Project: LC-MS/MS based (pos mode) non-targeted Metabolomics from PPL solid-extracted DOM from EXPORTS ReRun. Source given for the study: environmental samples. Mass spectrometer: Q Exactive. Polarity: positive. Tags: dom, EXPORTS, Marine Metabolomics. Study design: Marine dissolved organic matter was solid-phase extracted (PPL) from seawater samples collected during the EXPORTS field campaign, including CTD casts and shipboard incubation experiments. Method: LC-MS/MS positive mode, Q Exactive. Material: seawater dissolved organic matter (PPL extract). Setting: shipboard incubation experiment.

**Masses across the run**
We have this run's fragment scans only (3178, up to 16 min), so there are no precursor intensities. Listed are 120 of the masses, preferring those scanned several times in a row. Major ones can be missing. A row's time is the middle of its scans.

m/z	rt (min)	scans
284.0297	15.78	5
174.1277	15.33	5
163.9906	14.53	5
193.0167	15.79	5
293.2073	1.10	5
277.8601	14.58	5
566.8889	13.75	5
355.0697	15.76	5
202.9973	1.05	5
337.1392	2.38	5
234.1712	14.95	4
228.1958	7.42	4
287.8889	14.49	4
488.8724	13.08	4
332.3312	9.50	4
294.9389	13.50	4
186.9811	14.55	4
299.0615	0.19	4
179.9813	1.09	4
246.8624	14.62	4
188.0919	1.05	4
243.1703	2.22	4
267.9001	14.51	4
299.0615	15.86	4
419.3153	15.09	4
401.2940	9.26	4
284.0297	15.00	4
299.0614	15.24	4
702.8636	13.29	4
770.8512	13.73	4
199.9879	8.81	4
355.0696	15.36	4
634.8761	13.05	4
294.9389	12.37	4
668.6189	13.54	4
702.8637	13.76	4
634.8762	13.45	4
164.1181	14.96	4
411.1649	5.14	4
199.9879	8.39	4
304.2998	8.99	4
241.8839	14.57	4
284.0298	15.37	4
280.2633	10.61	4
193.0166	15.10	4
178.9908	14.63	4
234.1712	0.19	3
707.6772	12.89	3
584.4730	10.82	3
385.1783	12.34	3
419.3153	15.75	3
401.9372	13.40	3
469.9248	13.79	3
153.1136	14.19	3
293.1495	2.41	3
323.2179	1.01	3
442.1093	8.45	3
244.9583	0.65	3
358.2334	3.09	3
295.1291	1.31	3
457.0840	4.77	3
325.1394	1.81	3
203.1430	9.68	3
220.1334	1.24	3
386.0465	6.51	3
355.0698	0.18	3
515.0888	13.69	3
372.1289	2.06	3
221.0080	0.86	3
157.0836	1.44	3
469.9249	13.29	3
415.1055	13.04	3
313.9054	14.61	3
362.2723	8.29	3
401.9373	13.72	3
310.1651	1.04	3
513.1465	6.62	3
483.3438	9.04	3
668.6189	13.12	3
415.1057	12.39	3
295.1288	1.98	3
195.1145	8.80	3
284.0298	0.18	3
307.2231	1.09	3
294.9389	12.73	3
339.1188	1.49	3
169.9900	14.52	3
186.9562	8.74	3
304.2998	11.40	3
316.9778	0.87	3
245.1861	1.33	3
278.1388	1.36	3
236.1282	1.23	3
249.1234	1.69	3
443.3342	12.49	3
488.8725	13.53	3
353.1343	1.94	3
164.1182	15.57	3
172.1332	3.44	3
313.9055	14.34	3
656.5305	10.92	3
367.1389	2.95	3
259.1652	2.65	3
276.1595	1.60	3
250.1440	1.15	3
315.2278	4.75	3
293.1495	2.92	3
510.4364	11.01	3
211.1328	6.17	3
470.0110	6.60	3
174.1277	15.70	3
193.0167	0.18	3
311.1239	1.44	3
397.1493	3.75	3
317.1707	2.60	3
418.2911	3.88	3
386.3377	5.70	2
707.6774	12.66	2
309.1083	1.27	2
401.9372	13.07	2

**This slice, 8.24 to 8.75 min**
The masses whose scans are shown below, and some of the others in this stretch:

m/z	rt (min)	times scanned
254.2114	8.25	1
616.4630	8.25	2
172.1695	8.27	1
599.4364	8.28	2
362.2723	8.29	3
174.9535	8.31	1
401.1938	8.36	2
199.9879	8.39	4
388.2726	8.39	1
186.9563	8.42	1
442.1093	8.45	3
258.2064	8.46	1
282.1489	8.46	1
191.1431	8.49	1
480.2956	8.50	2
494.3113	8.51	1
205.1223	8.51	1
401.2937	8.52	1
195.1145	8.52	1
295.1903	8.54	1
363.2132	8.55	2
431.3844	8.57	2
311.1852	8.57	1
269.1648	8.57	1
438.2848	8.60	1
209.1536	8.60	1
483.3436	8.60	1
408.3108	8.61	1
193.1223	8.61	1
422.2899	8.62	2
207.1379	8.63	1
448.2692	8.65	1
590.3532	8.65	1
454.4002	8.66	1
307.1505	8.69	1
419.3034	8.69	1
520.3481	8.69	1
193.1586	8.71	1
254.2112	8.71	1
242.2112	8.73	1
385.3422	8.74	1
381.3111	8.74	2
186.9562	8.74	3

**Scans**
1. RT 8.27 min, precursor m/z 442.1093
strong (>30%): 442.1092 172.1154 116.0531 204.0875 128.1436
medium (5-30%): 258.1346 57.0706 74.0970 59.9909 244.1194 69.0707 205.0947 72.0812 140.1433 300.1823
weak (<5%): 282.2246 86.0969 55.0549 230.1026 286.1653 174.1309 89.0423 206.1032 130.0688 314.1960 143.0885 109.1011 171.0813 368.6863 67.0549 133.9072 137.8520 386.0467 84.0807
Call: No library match. No formula scored well. Fragments with one fitting formula: 140.1433 C9H18N+, 128.1436 C8H18N+, 74.0970 C4H12N+, 72.0812 C4H10N+.

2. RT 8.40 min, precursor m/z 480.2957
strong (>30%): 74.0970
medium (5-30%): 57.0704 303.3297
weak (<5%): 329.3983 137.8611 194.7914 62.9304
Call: Ion formula probably C26H42NO7+. A better scan would help confirm this. (p = 0.71).
Annotated peaks:
m/z 57.0704 C4H9+
m/z 74.0970 C4H12N+

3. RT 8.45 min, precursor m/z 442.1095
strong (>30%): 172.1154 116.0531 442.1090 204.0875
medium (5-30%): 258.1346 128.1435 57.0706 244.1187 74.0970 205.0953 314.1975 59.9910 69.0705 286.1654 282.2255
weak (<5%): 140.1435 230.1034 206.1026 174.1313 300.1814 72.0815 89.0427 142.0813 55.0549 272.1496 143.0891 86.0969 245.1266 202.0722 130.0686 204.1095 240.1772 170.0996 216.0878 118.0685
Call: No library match. No formula scored well. Fragments with one fitting formula: 128.1435 C8H18N+, 74.0970 C4H12N+, 69.0705 C5H9+.

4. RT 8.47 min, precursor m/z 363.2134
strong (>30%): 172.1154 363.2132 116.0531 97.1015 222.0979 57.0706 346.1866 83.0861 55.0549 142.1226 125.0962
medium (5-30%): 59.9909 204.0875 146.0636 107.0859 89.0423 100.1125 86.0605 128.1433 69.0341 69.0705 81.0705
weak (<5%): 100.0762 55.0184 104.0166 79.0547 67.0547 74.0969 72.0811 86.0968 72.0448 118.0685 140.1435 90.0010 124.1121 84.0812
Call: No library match. Formula candidates: C17H35N2O2S2+ 0.75. The first would be C17H34N2O2S2 as [M+H]+. Under C17H35N2O2S2+: assigned product ions: 222.0979 C9H20NOS2+, 204.0875 C9H18NS2+, 172.1154 C9H18NS+, 146.0636 C6H12NOS+, 142.1226 C8H16NO+, 128.1433 C8H18N+, 125.0962 C8H13O+, 116.0531 C5H10NS+, 107.0859 C8H11+, 100.1125 C6H14N+, 100.0762 C5H10NO+, 97.1015 C7H13+, 89.0423 C4H9S+, 86.0605 C4H8NO+, 83.0861 C6H11+, 81.0705 C6H9+, 69.0705 C5H9+, 69.0341 C4H5O+, 59.9909 CH2NS+, 57.0706 C4H9+, 55.0549 C4H7+. Losses from the precursor: NH3 to 346.1866.

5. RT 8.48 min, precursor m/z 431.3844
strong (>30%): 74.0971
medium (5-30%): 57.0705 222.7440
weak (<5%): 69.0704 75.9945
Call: Ion formula C24H51N2O4+; adduct and structure open. Another ion of the same compound would help confirm this. (p = 0.95).
Annotated peaks:
m/z 57.0705 C4H9+
m/z 74.0971 C4H12N+

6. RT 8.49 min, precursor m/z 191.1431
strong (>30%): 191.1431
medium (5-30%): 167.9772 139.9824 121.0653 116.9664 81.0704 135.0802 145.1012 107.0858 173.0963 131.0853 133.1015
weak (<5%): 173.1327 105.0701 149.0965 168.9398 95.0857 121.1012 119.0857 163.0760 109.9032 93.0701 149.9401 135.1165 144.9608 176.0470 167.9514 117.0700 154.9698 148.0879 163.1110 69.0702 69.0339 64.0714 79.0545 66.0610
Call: Ion formula C13H19O+; adduct and structure open. (p = 0.98).
Annotated peaks:
m/z 69.0339 C4H5O+
m/z 69.0702 C5H9+
m/z 79.0545 C6H7+
m/z 81.0704 C6H9+
m/z 93.0701 C7H9+ (loss of C6H10O)
m/z 95.0857 C7H11+ (loss of C6H8O)
m/z 105.0701 C8H9+ (loss of C5H10O)
m/z 107.0858 C8H11+ (loss of C5H8O)
m/z 117.0700 C9H9+ (loss of C4H10O)
m/z 119.0857 C9H11+ (loss of C4H8O)
m/z 121.0653 C8H9O+ (loss of C5H10)
m/z 121.1012 C9H13+ (loss of C4H6O)
m/z 131.0853 C10H11+ (loss of C3H8O)
m/z 133.1015 C10H13+ (loss of C3H6O)
m/z 135.0802 C9H11O+ (loss of C4H8)
m/z 135.1165 C10H15+ (loss of C3H4O)
m/z 145.1012 C11H13+ (loss of C2H6O)
m/z 148.0879 C10H12O+•
m/z 149.0965 C10H13O+ (loss of C3H6)
m/z 173.1327 C13H17+ (loss of H2O)
m/z 191.1431 precursor

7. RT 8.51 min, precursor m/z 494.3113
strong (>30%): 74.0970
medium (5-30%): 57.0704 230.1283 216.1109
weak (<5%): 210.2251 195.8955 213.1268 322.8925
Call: Ion formula probably C27H44NO7+. Another ion of the same compound would help confirm this. (p = 0.72).
Annotated peaks:
m/z 57.0704 C4H9+
m/z 74.0970 C4H12N+

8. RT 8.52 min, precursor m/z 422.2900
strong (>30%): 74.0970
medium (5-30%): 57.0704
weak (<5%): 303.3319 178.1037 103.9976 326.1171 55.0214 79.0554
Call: Ion formula probably C24H40NO5+. A better scan would help confirm this. (p = 0.89).
Annotated peaks:
m/z 57.0704 C4H9+
m/z 74.0970 C4H12N+

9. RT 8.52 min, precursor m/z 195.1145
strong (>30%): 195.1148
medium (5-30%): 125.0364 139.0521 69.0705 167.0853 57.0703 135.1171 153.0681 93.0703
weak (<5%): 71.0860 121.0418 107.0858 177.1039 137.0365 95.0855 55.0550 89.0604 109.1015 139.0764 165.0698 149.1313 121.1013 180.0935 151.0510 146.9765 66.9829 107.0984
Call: Likely formula C8H19O3P ([M+H]+, ion C8H20O3P+). (p = 0.96).
Annotated peaks:
m/z 55.0550 C4H7+
m/z 57.0703 C4H9+
m/z 69.0705 C5H9+
m/z 71.0860 C5H11+
m/z 93.0703 C7H9+
m/z 95.0855 C7H11+
m/z 107.0858 C8H11+
m/z 109.1015 C8H13+
m/z 125.0364 C3H10O3P+ (loss of C5H10)
m/z 137.0365 C4H10O3P+ (loss of C4H10)
m/z 139.0521 C4H12O3P+ (loss of C4H8)
m/z 153.0681 C5H14O3P+ (loss of C3H6)
m/z 195.1148 precursor
Chance of each structure for C8H19O3P [M+H]+:
Octylphosphonic acid, CCCCCCCCP(=O)(O)O: 27%
not listed: 73%

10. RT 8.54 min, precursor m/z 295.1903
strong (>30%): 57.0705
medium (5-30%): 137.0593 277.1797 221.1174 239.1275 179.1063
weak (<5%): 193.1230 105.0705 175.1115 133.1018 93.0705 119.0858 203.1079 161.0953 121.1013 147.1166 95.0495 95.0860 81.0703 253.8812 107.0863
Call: Tentatively CC(C)(C)C1=CC(O)(CCC(=O)O)C=C(C(C)(C)C)C1=O or a related isomer (C17H26O4, [M+H]+). (p = 0.58).
Annotated peaks:
m/z 57.0705 C4H9+
m/z 93.0705 C7H9+
m/z 105.0705 C8H9+
m/z 133.1018 C10H13+
m/z 137.0593 C8H9O2+
m/z 175.1115 C12H15O+
m/z 179.1063 C11H15O2+
m/z 193.1230 C12H17O2+
m/z 221.1174 C13H17O3+ (loss of C4H10O)
m/z 239.1275 C13H19O4+ (loss of C4H8)
m/z 277.1797 C17H25O3+ (loss of H2O)
Chance of each structure for C17H26O4 [M+H]+:
CC(C)(C)C1=CC(O)(CCC(=O)O)C=C(C(C)(C)C)C1=O: 25%
not listed: 75%

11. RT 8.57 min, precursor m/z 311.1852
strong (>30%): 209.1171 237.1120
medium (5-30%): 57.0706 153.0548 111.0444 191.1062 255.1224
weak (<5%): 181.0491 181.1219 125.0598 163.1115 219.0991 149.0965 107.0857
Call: Likely formula C17H26O5 ([M+H]+, ion C17H27O5+). (p = 0.89).
Annotated peaks:
m/z 57.0706 C4H9+
m/z 111.0444 C6H7O2+
m/z 153.0548 C8H9O3+
m/z 181.0491 C9H9O4+
m/z 191.1062 C12H15O2+
m/z 209.1171 C12H17O3+
m/z 237.1120 C13H17O4+ (loss of C4H10O)
m/z 255.1224 C13H19O5+ (loss of C4H8)

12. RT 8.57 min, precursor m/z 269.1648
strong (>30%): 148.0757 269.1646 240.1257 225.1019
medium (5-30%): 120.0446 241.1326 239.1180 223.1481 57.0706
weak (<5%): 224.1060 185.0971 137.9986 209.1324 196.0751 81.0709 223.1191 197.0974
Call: Likely formula C17H20N2O ([M+H]+, ion C17H21N2O+). (p = 0.94).
Annotated peaks:
m/z 57.0706 C4H9+
m/z 120.0446 C7H6NO+
m/z 148.0757 C9H10NO+
m/z 225.1019 C14H13N2O+ (loss of C3H8)
m/z 239.1180 C15H15N2O+ (loss of C2H6)
m/z 240.1257 C15H16N2O+•
m/z 269.1646 precursor

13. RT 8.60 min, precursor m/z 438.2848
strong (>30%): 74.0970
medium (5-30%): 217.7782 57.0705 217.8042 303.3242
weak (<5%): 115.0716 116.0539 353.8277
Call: Ion formula probably C24H40NO6+. A better scan would help confirm this. (p = 0.77).
Annotated peaks:
m/z 57.0705 C4H9+
m/z 74.0970 C4H12N+

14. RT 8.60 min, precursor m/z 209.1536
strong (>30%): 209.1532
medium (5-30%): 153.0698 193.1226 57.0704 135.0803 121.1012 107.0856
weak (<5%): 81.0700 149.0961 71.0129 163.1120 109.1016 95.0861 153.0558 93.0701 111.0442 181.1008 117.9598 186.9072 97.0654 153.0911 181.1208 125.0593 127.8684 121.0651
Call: Ion formula C13H21O2+; adduct and structure open. (p = 0.99).
Annotated peaks:
m/z 57.0704 C4H9+
m/z 71.0129 C3H3O2+
m/z 81.0700 C6H9+
m/z 93.0701 C7H9+
m/z 95.0861 C7H11+
m/z 97.0654 C6H9O+
m/z 107.0856 C8H11+
m/z 109.1016 C8H13+
m/z 111.0442 C6H7O2+ (loss of C7H14)
m/z 121.0651 C8H9O+ (loss of C5H12O)
m/z 121.1012 C9H13+ (loss of C4H8O2)
m/z 125.0593 C7H9O2+ (loss of C6H12)
m/z 135.0803 C9H11O+ (loss of C4H10O)
m/z 149.0961 C10H13O+ (loss of C3H8O)
m/z 153.0911 C9H13O2+ (loss of C4H8)
m/z 163.1120 C11H15O+ (loss of C2H6O)
m/z 193.1226 C12H17O2+ (loss of CH4)
m/z 209.1532 precursor

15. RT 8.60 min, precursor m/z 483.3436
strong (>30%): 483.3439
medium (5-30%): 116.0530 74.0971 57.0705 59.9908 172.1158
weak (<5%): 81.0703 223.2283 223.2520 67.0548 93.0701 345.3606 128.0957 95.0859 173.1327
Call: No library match. Formula candidates: C27H51N2OS2+ 0.10. Fragments with one fitting formula: 173.1327 C13H17+, 95.0859 C7H11+, 93.0701 C7H9+, 81.0703 C6H9+, 74.0971 C4H12N+, 67.0548 C5H7+, 57.0705 C4H9+.

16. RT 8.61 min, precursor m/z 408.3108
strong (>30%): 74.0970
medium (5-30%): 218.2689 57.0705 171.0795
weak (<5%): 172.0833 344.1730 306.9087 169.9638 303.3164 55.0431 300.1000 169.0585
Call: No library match. Formula candidates: C24H42NO4+ 0.56. Under C24H42NO4+: fragments: 74.0970 C4H12N+, 57.0705 C4H9+.

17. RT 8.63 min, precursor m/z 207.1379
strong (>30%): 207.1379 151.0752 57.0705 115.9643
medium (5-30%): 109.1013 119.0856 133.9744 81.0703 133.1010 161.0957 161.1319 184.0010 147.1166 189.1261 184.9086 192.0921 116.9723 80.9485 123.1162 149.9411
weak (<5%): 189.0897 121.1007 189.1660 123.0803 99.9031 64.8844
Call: Ion formula C13H19O2+; adduct and structure open. A better scan would help confirm this. (p = 0.97).
Annotated peaks:
m/z 57.0705 C4H9+
m/z 81.0703 C6H9+
m/z 109.1013 C8H13+ (loss of C5H6O2)
m/z 119.0856 C9H11+ (loss of C4H8O2)
m/z 121.1007 C9H13+ (loss of C4H6O2)
m/z 123.0803 C8H11O+ (loss of C5H8O)
m/z 123.1162 C9H15+ (loss of C4H4O2)
m/z 133.1010 C10H13+ (loss of C3H6O2)
m/z 147.1166 C11H15+ (loss of C2H4O2)
m/z 151.0752 C9H11O2+ (loss of C4H8)
m/z 161.0957 C11H13O+ (loss of C2H6O)
m/z 207.1379 precursor

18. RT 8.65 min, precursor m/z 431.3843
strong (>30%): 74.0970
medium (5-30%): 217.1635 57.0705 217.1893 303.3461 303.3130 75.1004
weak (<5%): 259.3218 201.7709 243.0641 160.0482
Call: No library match. Formula candidates: C24H51N2O4+ 0.37. Fragments with one fitting formula: 74.0970 C4H12N+, 57.0705 C4H9+.

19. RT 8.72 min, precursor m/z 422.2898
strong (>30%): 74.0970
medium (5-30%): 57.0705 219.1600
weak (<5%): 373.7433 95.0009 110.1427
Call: Ion formula probably C24H40NO5+. A better scan would help confirm this. (p = 0.89).
Annotated peaks:
m/z 57.0705 C4H9+
m/z 74.0970 C4H12N+
m/z 219.1600 C11H23O4+

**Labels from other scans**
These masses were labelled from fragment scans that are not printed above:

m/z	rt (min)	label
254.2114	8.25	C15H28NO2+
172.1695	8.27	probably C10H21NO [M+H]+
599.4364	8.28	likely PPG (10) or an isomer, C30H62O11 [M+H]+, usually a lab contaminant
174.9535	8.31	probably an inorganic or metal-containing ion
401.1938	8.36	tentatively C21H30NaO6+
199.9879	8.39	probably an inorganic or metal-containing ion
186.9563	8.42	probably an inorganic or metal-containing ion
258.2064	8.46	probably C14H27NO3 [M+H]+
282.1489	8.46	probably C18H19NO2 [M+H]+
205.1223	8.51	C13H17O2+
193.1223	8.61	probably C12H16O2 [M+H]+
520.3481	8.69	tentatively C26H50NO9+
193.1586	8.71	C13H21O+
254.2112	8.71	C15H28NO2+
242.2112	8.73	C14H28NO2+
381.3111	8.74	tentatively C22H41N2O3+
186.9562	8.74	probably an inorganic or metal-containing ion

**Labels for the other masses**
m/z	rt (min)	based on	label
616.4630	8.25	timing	probably [M+NH4]+ of the molecule that gives 599.4364 (likely PPG (10) or an isomer), usually a lab contaminant
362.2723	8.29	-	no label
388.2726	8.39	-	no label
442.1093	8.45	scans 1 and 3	no label
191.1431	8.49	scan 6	C13H19O+
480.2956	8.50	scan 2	tentatively C26H42NO7+
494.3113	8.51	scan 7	tentatively C27H44NO7+
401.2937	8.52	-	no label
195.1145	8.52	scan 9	probably C8H19O3P [M+H]+
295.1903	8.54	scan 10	tentatively CC(C)(C)C1=CC(O)(CCC(=O)O)C=C(C(C)(C)C)C1=O or an isomer, C17H26O4 [M+H]+, usually a lab contaminant
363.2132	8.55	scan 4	no label
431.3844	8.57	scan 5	probably C24H51N2O4+
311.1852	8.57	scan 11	probably C17H26O5 [M+H]+
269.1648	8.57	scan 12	probably C17H20N2O [M+H]+
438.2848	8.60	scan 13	tentatively C24H40NO6+
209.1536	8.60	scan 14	C13H21O2+
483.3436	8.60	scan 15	no label
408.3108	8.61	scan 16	no label
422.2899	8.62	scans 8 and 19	tentatively C24H40NO5+
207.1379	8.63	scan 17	probably C13H19O2+
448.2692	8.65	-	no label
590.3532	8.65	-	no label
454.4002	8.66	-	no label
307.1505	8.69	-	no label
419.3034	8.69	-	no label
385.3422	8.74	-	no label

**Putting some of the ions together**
- At 8.28 min, 2 masses probably come from one molecule, likely PPG (10) or an isomer (C30H62O11), usually a lab contaminant: 599.4364 [M+H]+ and 616.4630 [M+NH4]+.